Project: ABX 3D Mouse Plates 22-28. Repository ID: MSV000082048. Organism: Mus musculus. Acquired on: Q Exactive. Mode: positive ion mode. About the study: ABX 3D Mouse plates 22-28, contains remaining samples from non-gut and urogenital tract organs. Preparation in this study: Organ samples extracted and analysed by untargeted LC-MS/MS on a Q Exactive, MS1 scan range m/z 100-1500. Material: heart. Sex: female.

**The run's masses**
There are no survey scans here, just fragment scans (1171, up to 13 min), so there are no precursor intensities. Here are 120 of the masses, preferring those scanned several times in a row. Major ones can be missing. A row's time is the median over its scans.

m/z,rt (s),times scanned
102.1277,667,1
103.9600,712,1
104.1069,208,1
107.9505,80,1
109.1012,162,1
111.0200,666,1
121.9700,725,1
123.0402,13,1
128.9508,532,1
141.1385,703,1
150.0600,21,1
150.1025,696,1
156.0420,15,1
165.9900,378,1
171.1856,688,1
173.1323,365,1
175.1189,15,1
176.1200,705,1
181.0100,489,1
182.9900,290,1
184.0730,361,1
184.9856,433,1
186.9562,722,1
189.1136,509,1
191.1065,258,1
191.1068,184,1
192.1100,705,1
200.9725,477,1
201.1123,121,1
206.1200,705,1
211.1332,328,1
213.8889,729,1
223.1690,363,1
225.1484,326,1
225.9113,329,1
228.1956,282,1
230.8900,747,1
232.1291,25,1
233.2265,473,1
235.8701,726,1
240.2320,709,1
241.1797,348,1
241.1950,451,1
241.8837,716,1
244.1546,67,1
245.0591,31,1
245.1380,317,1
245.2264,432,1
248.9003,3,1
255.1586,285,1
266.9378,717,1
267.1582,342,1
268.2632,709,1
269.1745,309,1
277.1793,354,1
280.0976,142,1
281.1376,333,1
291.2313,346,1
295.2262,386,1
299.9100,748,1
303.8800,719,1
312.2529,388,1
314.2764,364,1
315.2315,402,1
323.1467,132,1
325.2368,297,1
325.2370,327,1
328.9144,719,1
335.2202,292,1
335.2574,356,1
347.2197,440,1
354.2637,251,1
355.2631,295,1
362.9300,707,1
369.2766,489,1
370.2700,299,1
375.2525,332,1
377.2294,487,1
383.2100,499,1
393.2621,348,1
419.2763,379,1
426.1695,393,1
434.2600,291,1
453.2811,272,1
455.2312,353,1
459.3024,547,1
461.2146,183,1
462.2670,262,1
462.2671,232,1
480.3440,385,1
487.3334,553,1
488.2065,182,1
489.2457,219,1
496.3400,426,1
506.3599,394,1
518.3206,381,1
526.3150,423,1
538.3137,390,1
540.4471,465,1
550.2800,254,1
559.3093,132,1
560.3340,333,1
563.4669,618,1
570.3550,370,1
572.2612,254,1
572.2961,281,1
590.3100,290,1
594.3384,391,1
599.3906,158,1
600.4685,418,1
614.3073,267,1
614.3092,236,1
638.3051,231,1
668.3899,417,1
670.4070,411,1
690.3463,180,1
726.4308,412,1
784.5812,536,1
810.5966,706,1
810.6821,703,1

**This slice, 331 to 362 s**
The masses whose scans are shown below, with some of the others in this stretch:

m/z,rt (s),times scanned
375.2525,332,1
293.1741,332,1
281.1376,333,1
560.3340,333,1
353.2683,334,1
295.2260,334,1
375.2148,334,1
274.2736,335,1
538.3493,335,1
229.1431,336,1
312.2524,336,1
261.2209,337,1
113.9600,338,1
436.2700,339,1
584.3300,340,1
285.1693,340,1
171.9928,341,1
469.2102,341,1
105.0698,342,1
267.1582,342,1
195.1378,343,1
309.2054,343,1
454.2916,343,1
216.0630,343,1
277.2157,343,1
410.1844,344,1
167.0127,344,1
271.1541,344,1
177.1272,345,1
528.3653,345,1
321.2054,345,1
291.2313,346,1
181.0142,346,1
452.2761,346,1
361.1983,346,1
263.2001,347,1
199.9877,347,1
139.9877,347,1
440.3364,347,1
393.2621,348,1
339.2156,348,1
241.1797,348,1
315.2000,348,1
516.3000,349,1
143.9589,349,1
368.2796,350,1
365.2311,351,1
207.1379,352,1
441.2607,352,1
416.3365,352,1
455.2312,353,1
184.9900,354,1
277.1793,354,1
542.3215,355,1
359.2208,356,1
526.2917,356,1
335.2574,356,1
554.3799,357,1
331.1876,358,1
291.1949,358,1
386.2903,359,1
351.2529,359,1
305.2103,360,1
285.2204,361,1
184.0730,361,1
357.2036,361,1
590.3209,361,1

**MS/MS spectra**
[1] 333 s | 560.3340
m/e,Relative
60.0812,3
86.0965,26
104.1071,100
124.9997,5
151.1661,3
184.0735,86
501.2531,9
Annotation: Best ion formula, uncertain: C28H51NO8P+. This ion alone may not settle the call. Confidence 0.86.
Peak formulas, by exact mass: 184.0735 C5H15NO4P+; 124.9997 C2H6O4P+; 104.1071 C5H14NO+; 86.0965 C5H12N+

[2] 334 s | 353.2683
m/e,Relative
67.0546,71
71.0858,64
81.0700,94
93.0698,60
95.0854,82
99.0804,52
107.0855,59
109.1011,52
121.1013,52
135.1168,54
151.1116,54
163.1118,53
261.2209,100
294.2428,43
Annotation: Tentatively the lipid MG 18:3 (C21H36O4, [M+H]+). Confidence 0.56.
Peak formulas, by exact mass: 261.2209 C18H29O+ (C3H8O3 lost); 163.1118 C11H15O+; 151.1116 C10H15O+; 135.1168 C10H15+; 121.1013 C9H13+; 109.1011 C8H13+; 107.0855 C8H11+; 99.0804 C6H11O+; 95.0854 C7H11+; 93.0698 C7H9+; 81.0700 C6H9+; 71.0858 C5H11+; 67.0546 C5H7+

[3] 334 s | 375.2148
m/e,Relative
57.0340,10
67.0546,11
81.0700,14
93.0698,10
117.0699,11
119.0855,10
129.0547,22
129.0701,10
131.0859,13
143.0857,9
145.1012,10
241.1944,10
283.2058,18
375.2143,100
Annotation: Tentatively the lipid FA 20:4;O3 (C20H32O5, [M+Na]+). A better scan would help confirm this. Confidence 0.54.
Peak formulas, by exact mass: 375.2143 precursor; 283.2058 C20H27O+; 241.1944 C18H25+; 145.1012 C11H13+; 143.0857 C11H11+; 131.0859 C10H11+; 129.0701 C10H9+; 129.0547 C6H9O3+; 119.0855 C9H11+; 117.0699 C9H9+; 93.0698 C7H9+; 81.0700 C6H9+; 67.0546 C5H7+; 57.0340 C3H5O+

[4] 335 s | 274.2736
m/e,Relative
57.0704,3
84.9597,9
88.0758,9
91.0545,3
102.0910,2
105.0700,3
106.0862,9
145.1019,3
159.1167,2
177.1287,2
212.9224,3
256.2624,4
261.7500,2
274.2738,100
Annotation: [M+H]+ of C16H35NO2; a weak lead is Lauryldiethanolamine, CCCCCCCCCCCCN(CCO)CCO or something close to it.

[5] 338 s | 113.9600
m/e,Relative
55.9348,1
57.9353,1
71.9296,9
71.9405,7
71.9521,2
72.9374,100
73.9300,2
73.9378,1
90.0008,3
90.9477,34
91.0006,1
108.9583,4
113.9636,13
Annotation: Likely inorganic or metal-containing ion. Confidence 0.80.

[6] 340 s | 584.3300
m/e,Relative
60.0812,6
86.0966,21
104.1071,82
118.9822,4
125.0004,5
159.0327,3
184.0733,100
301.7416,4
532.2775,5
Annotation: Small ions: 104.1071 C5H14NO+, 86.0966 C5H12N+, 60.0812 C3H10N+. Commonly read as 104.1071 (choline), though other structures fit.

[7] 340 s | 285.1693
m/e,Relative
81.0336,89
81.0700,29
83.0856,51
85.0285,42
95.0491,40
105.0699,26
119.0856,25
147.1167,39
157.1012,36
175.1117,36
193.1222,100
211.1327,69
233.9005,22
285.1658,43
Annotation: C15H25O5+; most likely C15H24O5 as [M+H]+. No structure assigned. Confidence 0.73. Likely class: Fatty Acyls.
Candidates for C15H24O5 [M+H]+, with the chance of each: 0.11 O=C(CCCCCCCc1ccco1)OCC(O)CO (in silico); 0.10 CCC=CCC1C(=O)CCC1CC(=O)OCC(O)CO; 0.79 other
Peak formulas, by exact mass: 211.1327 C12H19O3+ (C3H6O2 lost); 193.1222 C12H17O2+ (C3H8O3 lost); 175.1117 C12H15O+; 157.1012 C12H13+; 147.1167 C11H15+; 119.0856 C9H11+; 105.0699 C8H9+; 95.0491 C6H7O+; 85.0285 C4H5O2+; 83.0856 C6H11+; 81.0700 C6H9+; 81.0336 C5H5O+

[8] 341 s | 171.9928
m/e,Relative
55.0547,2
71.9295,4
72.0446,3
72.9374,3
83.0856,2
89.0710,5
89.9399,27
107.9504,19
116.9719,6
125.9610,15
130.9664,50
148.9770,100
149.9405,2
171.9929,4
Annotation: Likely inorganic or metal-containing ion. Confidence 0.80.

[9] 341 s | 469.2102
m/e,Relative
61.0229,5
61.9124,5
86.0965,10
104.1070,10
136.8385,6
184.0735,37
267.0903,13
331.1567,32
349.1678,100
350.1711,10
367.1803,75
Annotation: Small ions: 104.1070 C5H14NO+, 86.0965 C5H12N+.

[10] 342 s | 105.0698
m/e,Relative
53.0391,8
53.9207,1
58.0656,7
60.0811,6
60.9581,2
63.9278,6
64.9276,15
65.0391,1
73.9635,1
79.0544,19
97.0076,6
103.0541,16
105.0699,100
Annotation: The ion is C8H9+.

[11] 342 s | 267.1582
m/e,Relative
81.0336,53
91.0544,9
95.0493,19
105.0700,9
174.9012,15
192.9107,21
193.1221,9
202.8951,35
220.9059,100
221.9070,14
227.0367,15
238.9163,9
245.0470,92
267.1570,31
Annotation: The ion is C15H23O4+. A better scan would help confirm this. Much of the strong signal is not assigned to this ion.

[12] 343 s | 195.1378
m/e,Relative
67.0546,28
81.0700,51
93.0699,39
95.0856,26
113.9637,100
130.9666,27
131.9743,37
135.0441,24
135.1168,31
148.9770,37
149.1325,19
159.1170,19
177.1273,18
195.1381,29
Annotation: C12H19O2+; most likely C12H18O2 as [M+H]+. No structure assigned. Confidence 0.93. Likely class: Lactones.
Peak formulas, by exact mass: 195.1381 precursor; 177.1273 C12H17O+ (H2O lost); 159.1170 C12H15+ (2 H2O lost); 149.1325 C11H17+ (CH2O2 lost); 135.1168 C10H15+ (C2H4O2 lost); 95.0856 C7H11+; 93.0699 C7H9+; 81.0700 C6H9+; 67.0546 C5H7+

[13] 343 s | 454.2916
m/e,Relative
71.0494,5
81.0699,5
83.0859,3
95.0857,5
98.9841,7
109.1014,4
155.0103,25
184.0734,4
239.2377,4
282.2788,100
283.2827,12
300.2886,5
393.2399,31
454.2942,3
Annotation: Probably LPE 16:0, C21H44NO7P, as [M+H]+. Confidence 0.82.
Peak formulas, by exact mass: 454.2942 precursor; 393.2399 C19H38O6P+ (C2H7NO lost); 300.2886 C18H38NO2+; 282.2788 C18H36NO+; 184.0734 C5H15NO4P+; 155.0103 C3H8O5P+; 98.9841 H4O4P+; 95.0857 C7H11+; 81.0699 C6H9+; 71.0494 C4H7O+

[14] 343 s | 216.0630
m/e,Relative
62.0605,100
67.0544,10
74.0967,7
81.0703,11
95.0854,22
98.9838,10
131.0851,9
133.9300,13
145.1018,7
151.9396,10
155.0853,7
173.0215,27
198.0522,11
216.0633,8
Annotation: [M+H]+ of C5H14NO6P, probably glycerol-3-phosphoethanolamine, NCCOP(=O)(O)OCC(O)CO. Confidence 0.81. Likely class: Glycerophospholipids. A better scan would help confirm this.
Candidates for C5H14NO6P [M+H]+, with the chance of each: 0.81 glycerol-3-phosphoethanolamine, NCCOP(=O)(O)OCC(O)CO; 0.19 other
Peak formulas, by exact mass: 216.0633 precursor; 198.0522 C5H13NO5P+ (H2O lost); 173.0215 C3H10O6P+ (C2H5N lost); 98.9838 H4O4P+; 74.0967 C4H12N+; 67.0544 C5H7+; 62.0605 C2H8NO+

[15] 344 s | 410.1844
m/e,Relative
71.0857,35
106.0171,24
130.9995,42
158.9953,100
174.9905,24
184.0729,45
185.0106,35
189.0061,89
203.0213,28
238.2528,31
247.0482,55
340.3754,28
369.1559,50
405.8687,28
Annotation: Small ions: 71.0857 C5H11+.

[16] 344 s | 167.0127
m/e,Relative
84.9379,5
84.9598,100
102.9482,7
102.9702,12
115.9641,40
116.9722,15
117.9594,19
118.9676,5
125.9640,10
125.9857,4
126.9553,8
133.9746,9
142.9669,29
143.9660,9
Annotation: Likely inorganic or metal-containing ion. Confidence 0.80.

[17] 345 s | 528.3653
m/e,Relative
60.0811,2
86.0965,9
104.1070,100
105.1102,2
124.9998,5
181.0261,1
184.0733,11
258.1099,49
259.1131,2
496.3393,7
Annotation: Formula candidates: C25H55NO8P+, score 0.39. Small ions: 104.1070 C5H14NO+, 86.0965 C5H12N+. Commonly read as 104.1070 (choline), though other structures fit.

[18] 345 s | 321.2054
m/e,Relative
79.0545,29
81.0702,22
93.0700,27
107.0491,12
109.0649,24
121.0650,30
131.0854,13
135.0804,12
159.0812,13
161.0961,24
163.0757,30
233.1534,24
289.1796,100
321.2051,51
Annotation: Tentatively the lipid FA 18:5;O2 methyl ester (C19H28O4, [M+H]+). Confidence 0.66.
Peak formulas, by exact mass: 321.2051 precursor; 289.1796 C18H25O3+ (CH4O lost); 233.1534 C15H21O2+ (C4H8O2 lost); 163.0757 C10H11O2+; 161.0961 C11H13O+; 159.0812 C11H11O+; 135.0804 C9H11O+; 131.0854 C10H11+; 121.0650 C8H9O+; 109.0649 C7H9O+; 107.0491 C7H7O+; 93.0700 C7H9+; 81.0702 C6H9+; 79.0545 C6H7+

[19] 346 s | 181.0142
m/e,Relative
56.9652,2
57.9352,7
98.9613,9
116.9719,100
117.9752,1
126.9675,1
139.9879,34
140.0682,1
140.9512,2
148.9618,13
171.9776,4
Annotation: Likely inorganic or metal-containing ion. Confidence 0.80.

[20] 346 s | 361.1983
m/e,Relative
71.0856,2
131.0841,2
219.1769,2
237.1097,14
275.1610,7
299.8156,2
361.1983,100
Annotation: Best ion formula, uncertain: C19H30NaO5+. Confidence 0.87.
Candidates for C19H30O5 [M+Na]+, with the chance of each: 0.12 Lapiferine, CC=CC(=O)OC1CC2OC2C(O)C2(C)CCC(O)(C(C)C)C12C; 0.03 6,11-Di-O-acetylalbrassitriol, CC(=O)OCC1(O)C(C)=CC(OC(C)=O)C2C(C)(C)CCCC21C; 0.85 other
Peak formulas, by exact mass: 361.1983 precursor; 275.1610 C15H24NaO3+ (C4H6O2 lost); 237.1097 C11H18NaO4+; 71.0856 C5H11+

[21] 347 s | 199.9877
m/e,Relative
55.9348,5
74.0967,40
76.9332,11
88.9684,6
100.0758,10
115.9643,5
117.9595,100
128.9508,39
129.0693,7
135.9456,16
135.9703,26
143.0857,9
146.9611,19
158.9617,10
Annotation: Likely inorganic or metal-containing ion. Confidence 0.80.

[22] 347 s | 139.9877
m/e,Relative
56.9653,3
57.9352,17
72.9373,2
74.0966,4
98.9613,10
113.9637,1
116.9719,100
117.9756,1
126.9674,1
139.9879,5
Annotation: Likely inorganic or metal-containing ion. A better scan would help confirm this. Confidence 0.78.

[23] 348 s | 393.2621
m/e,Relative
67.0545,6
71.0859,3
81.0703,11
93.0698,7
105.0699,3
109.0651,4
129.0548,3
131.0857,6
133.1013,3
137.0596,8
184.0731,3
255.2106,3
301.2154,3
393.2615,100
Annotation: Best ion formula, uncertain: C23H37O5+. A better scan would help confirm this. Confidence 0.73.
Peak formulas, by exact mass: 393.2615 precursor; 301.2154 C20H29O2+ (C3H8O3 lost); 255.2106 C19H27+; 137.0596 C8H9O2+; 133.1013 C10H13+; 131.0857 C10H11+; 129.0548 C6H9O3+; 109.0651 C7H9O+; 105.0699 C8H9+; 93.0698 C7H9+; 81.0703 C6H9+; 71.0859 C5H11+; 67.0545 C5H7+

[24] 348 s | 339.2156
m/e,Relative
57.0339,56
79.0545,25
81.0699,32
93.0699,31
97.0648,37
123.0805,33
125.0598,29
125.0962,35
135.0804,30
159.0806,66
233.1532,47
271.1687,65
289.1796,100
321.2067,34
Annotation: The ion is C19H31O5+. Confidence 1.00.
Peak formulas, by exact mass: 321.2067 C19H29O4+ (H2O lost); 289.1796 C18H25O3+; 271.1687 C18H23O2+; 233.1532 C15H21O2+; 159.0806 C11H11O+; 135.0804 C9H11O+; 125.0962 C8H13O+; 125.0598 C7H9O2+; 123.0805 C8H11O+; 97.0648 C6H9O+; 93.0699 C7H9+; 81.0699 C6H9+; 79.0545 C6H7+; 57.0339 C3H5O+

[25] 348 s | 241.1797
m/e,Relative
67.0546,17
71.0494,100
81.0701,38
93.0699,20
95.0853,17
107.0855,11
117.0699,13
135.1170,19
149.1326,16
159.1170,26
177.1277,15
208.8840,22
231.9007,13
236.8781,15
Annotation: C14H25O3+; most likely C14H24O3 as [M+H]+. No structure assigned. Confidence 0.84.
Candidates for C14H24O3 [M+H]+, with the chance of each: 0.21 methyl 12-methoxydodeca-9,11-dienoate, COC=CC=CCCCCCCCC(=O)OC; 0.79 other
Peak formulas, by exact mass: 177.1277 C12H17O+; 159.1170 C12H15+; 149.1326 C11H17+ (C3H8O3 lost); 135.1170 C10H15+; 117.0699 C9H9+; 107.0855 C8H11+; 95.0853 C7H11+; 93.0699 C7H9+; 81.0701 C6H9+; 71.0494 C4H7O+; 67.0546 C5H7+

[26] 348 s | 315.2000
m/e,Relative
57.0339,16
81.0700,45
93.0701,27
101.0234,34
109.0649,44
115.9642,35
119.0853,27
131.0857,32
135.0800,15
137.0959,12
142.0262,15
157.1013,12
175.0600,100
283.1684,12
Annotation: Small ions: 109.0649 C7H9O+, 101.0234 C4H5O3+, 93.0701 C7H9+, 81.0700 C6H9+, 57.0339 C3H5O+.

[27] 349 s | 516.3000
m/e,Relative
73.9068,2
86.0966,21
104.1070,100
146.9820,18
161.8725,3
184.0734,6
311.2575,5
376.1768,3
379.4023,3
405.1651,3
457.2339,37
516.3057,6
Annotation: Best ion formula, uncertain: C26H46NO7S+. This spectrum alone may not be enough to confirm it. Confidence 0.52.
Peak formulas, by exact mass: 311.2575 C19H35O3+; 104.1070 C5H14NO+; 86.0966 C5H12N+

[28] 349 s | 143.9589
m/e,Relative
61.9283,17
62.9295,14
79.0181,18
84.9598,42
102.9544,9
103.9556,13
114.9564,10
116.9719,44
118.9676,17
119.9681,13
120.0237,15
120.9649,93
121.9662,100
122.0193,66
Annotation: Likely inorganic or metal-containing ion. Confidence 0.80.

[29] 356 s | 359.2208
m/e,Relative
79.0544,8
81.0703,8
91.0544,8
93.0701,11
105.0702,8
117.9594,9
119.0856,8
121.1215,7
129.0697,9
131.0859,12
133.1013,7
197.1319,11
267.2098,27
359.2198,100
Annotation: The ion is C22H31O4+. Confidence 0.91.
Peak formulas, by exact mass: 359.2198 precursor; 267.2098 C20H27+ (C2H4O4 lost); 197.1319 C15H17+; 133.1013 C10H13+; 131.0859 C10H11+; 129.0697 C10H9+; 119.0856 C9H11+; 105.0702 C8H9+; 93.0701 C7H9+; 91.0544 C7H7+; 81.0703 C6H9+; 79.0544 C6H7+

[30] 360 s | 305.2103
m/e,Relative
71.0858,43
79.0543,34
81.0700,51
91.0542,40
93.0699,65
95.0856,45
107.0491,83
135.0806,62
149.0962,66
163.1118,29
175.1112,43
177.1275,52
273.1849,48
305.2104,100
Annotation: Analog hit: FA 18:4 | [M+H]+ | delta +27.9949 | +CO. Formula C19H28O3, [M+H]+. Treat the relationship as a lead only.
Peak formulas, by exact mass: 305.2104 precursor; 177.1275 C12H17O+; 175.1112 C12H15O+; 163.1118 C11H15O+; 149.0962 C10H13O+; 135.0806 C9H11O+; 107.0491 C7H7O+; 95.0856 C7H11+; 93.0699 C7H9+; 91.0542 C7H7+; 81.0700 C6H9+; 79.0543 C6H7+; 71.0858 C5H11+

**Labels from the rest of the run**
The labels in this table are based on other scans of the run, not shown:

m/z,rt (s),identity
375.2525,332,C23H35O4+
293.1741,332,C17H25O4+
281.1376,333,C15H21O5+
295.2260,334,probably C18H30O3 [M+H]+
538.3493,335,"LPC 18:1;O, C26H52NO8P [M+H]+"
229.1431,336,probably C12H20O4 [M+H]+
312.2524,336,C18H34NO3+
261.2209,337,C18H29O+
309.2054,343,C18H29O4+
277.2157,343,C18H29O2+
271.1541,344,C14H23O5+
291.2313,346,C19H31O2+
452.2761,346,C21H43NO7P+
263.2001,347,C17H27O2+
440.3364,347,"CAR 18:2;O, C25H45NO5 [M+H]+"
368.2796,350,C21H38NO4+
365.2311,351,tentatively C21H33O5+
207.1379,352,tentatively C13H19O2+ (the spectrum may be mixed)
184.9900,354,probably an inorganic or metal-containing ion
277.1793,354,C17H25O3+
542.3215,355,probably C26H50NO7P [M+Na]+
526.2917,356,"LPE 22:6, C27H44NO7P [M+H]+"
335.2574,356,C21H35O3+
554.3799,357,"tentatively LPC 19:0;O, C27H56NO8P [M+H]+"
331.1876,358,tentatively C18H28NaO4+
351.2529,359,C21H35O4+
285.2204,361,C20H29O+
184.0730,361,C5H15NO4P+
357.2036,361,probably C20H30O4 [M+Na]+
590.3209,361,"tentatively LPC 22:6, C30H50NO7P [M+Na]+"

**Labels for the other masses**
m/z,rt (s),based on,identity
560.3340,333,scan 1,tentatively C28H51NO8P+
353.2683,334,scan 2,"tentatively MG 18:3, C21H36O4 [M+H]+"
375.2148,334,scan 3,"tentatively FA 20:4;O3, C20H32O5 [M+Na]+"
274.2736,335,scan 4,"tentatively Lauryldiethanolamine or an isomer, C16H35NO2 [M+H]+, usually a lab contaminant"
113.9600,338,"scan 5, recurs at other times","probably an inorganic or metal-containing ion (perhaps background, or a peak's tail)"
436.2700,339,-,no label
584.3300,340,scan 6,no label
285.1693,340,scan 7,probably C15H24O5 [M+H]+
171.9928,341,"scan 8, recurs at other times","probably an inorganic or metal-containing ion (perhaps background, or a peak's tail)"
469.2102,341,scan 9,no label
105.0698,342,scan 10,probably C8H9+
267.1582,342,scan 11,probably C15H23O4+ (the spectrum may be mixed)
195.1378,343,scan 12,probably C12H18O2 [M+H]+
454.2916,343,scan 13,"likely LPE 16:0, C21H44NO7P [M+H]+"
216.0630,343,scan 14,"likely glycerol-3-phosphoethanolamine, C5H14NO6P [M+H]+"
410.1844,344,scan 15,no label
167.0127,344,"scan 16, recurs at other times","probably an inorganic or metal-containing ion (perhaps background, or a peak's tail)"
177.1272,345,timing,probably [M+H-H2O]+ of the molecule that gives 195.1378 (C12H18O2)
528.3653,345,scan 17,no label
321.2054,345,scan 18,"tentatively FA 18:5;O2 methyl ester, C19H28O4 [M+H]+"
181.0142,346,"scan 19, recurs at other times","probably an inorganic or metal-containing ion (perhaps background, or a peak's tail)"
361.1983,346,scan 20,tentatively C19H30NaO5+
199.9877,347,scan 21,probably an inorganic or metal-containing ion
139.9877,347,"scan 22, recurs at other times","probably an inorganic or metal-containing ion (perhaps background, or a peak's tail)"
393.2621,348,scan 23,tentatively C23H37O5+
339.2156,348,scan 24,C19H31O5+
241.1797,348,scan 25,probably C14H24O3 [M+H]+
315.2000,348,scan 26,no label
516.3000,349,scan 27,tentatively C26H46NO7S+
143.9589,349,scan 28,probably an inorganic or metal-containing ion
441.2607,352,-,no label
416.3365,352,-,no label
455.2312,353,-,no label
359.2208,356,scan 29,C22H31O4+
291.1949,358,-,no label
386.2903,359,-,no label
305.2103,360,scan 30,probably C19H28O3 [M+H]+

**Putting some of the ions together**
- At 343 s, 2 masses probably come from one molecule, C12H18O2: 195.1378 [M+H]+ and 177.1272 [M+H-H2O]+.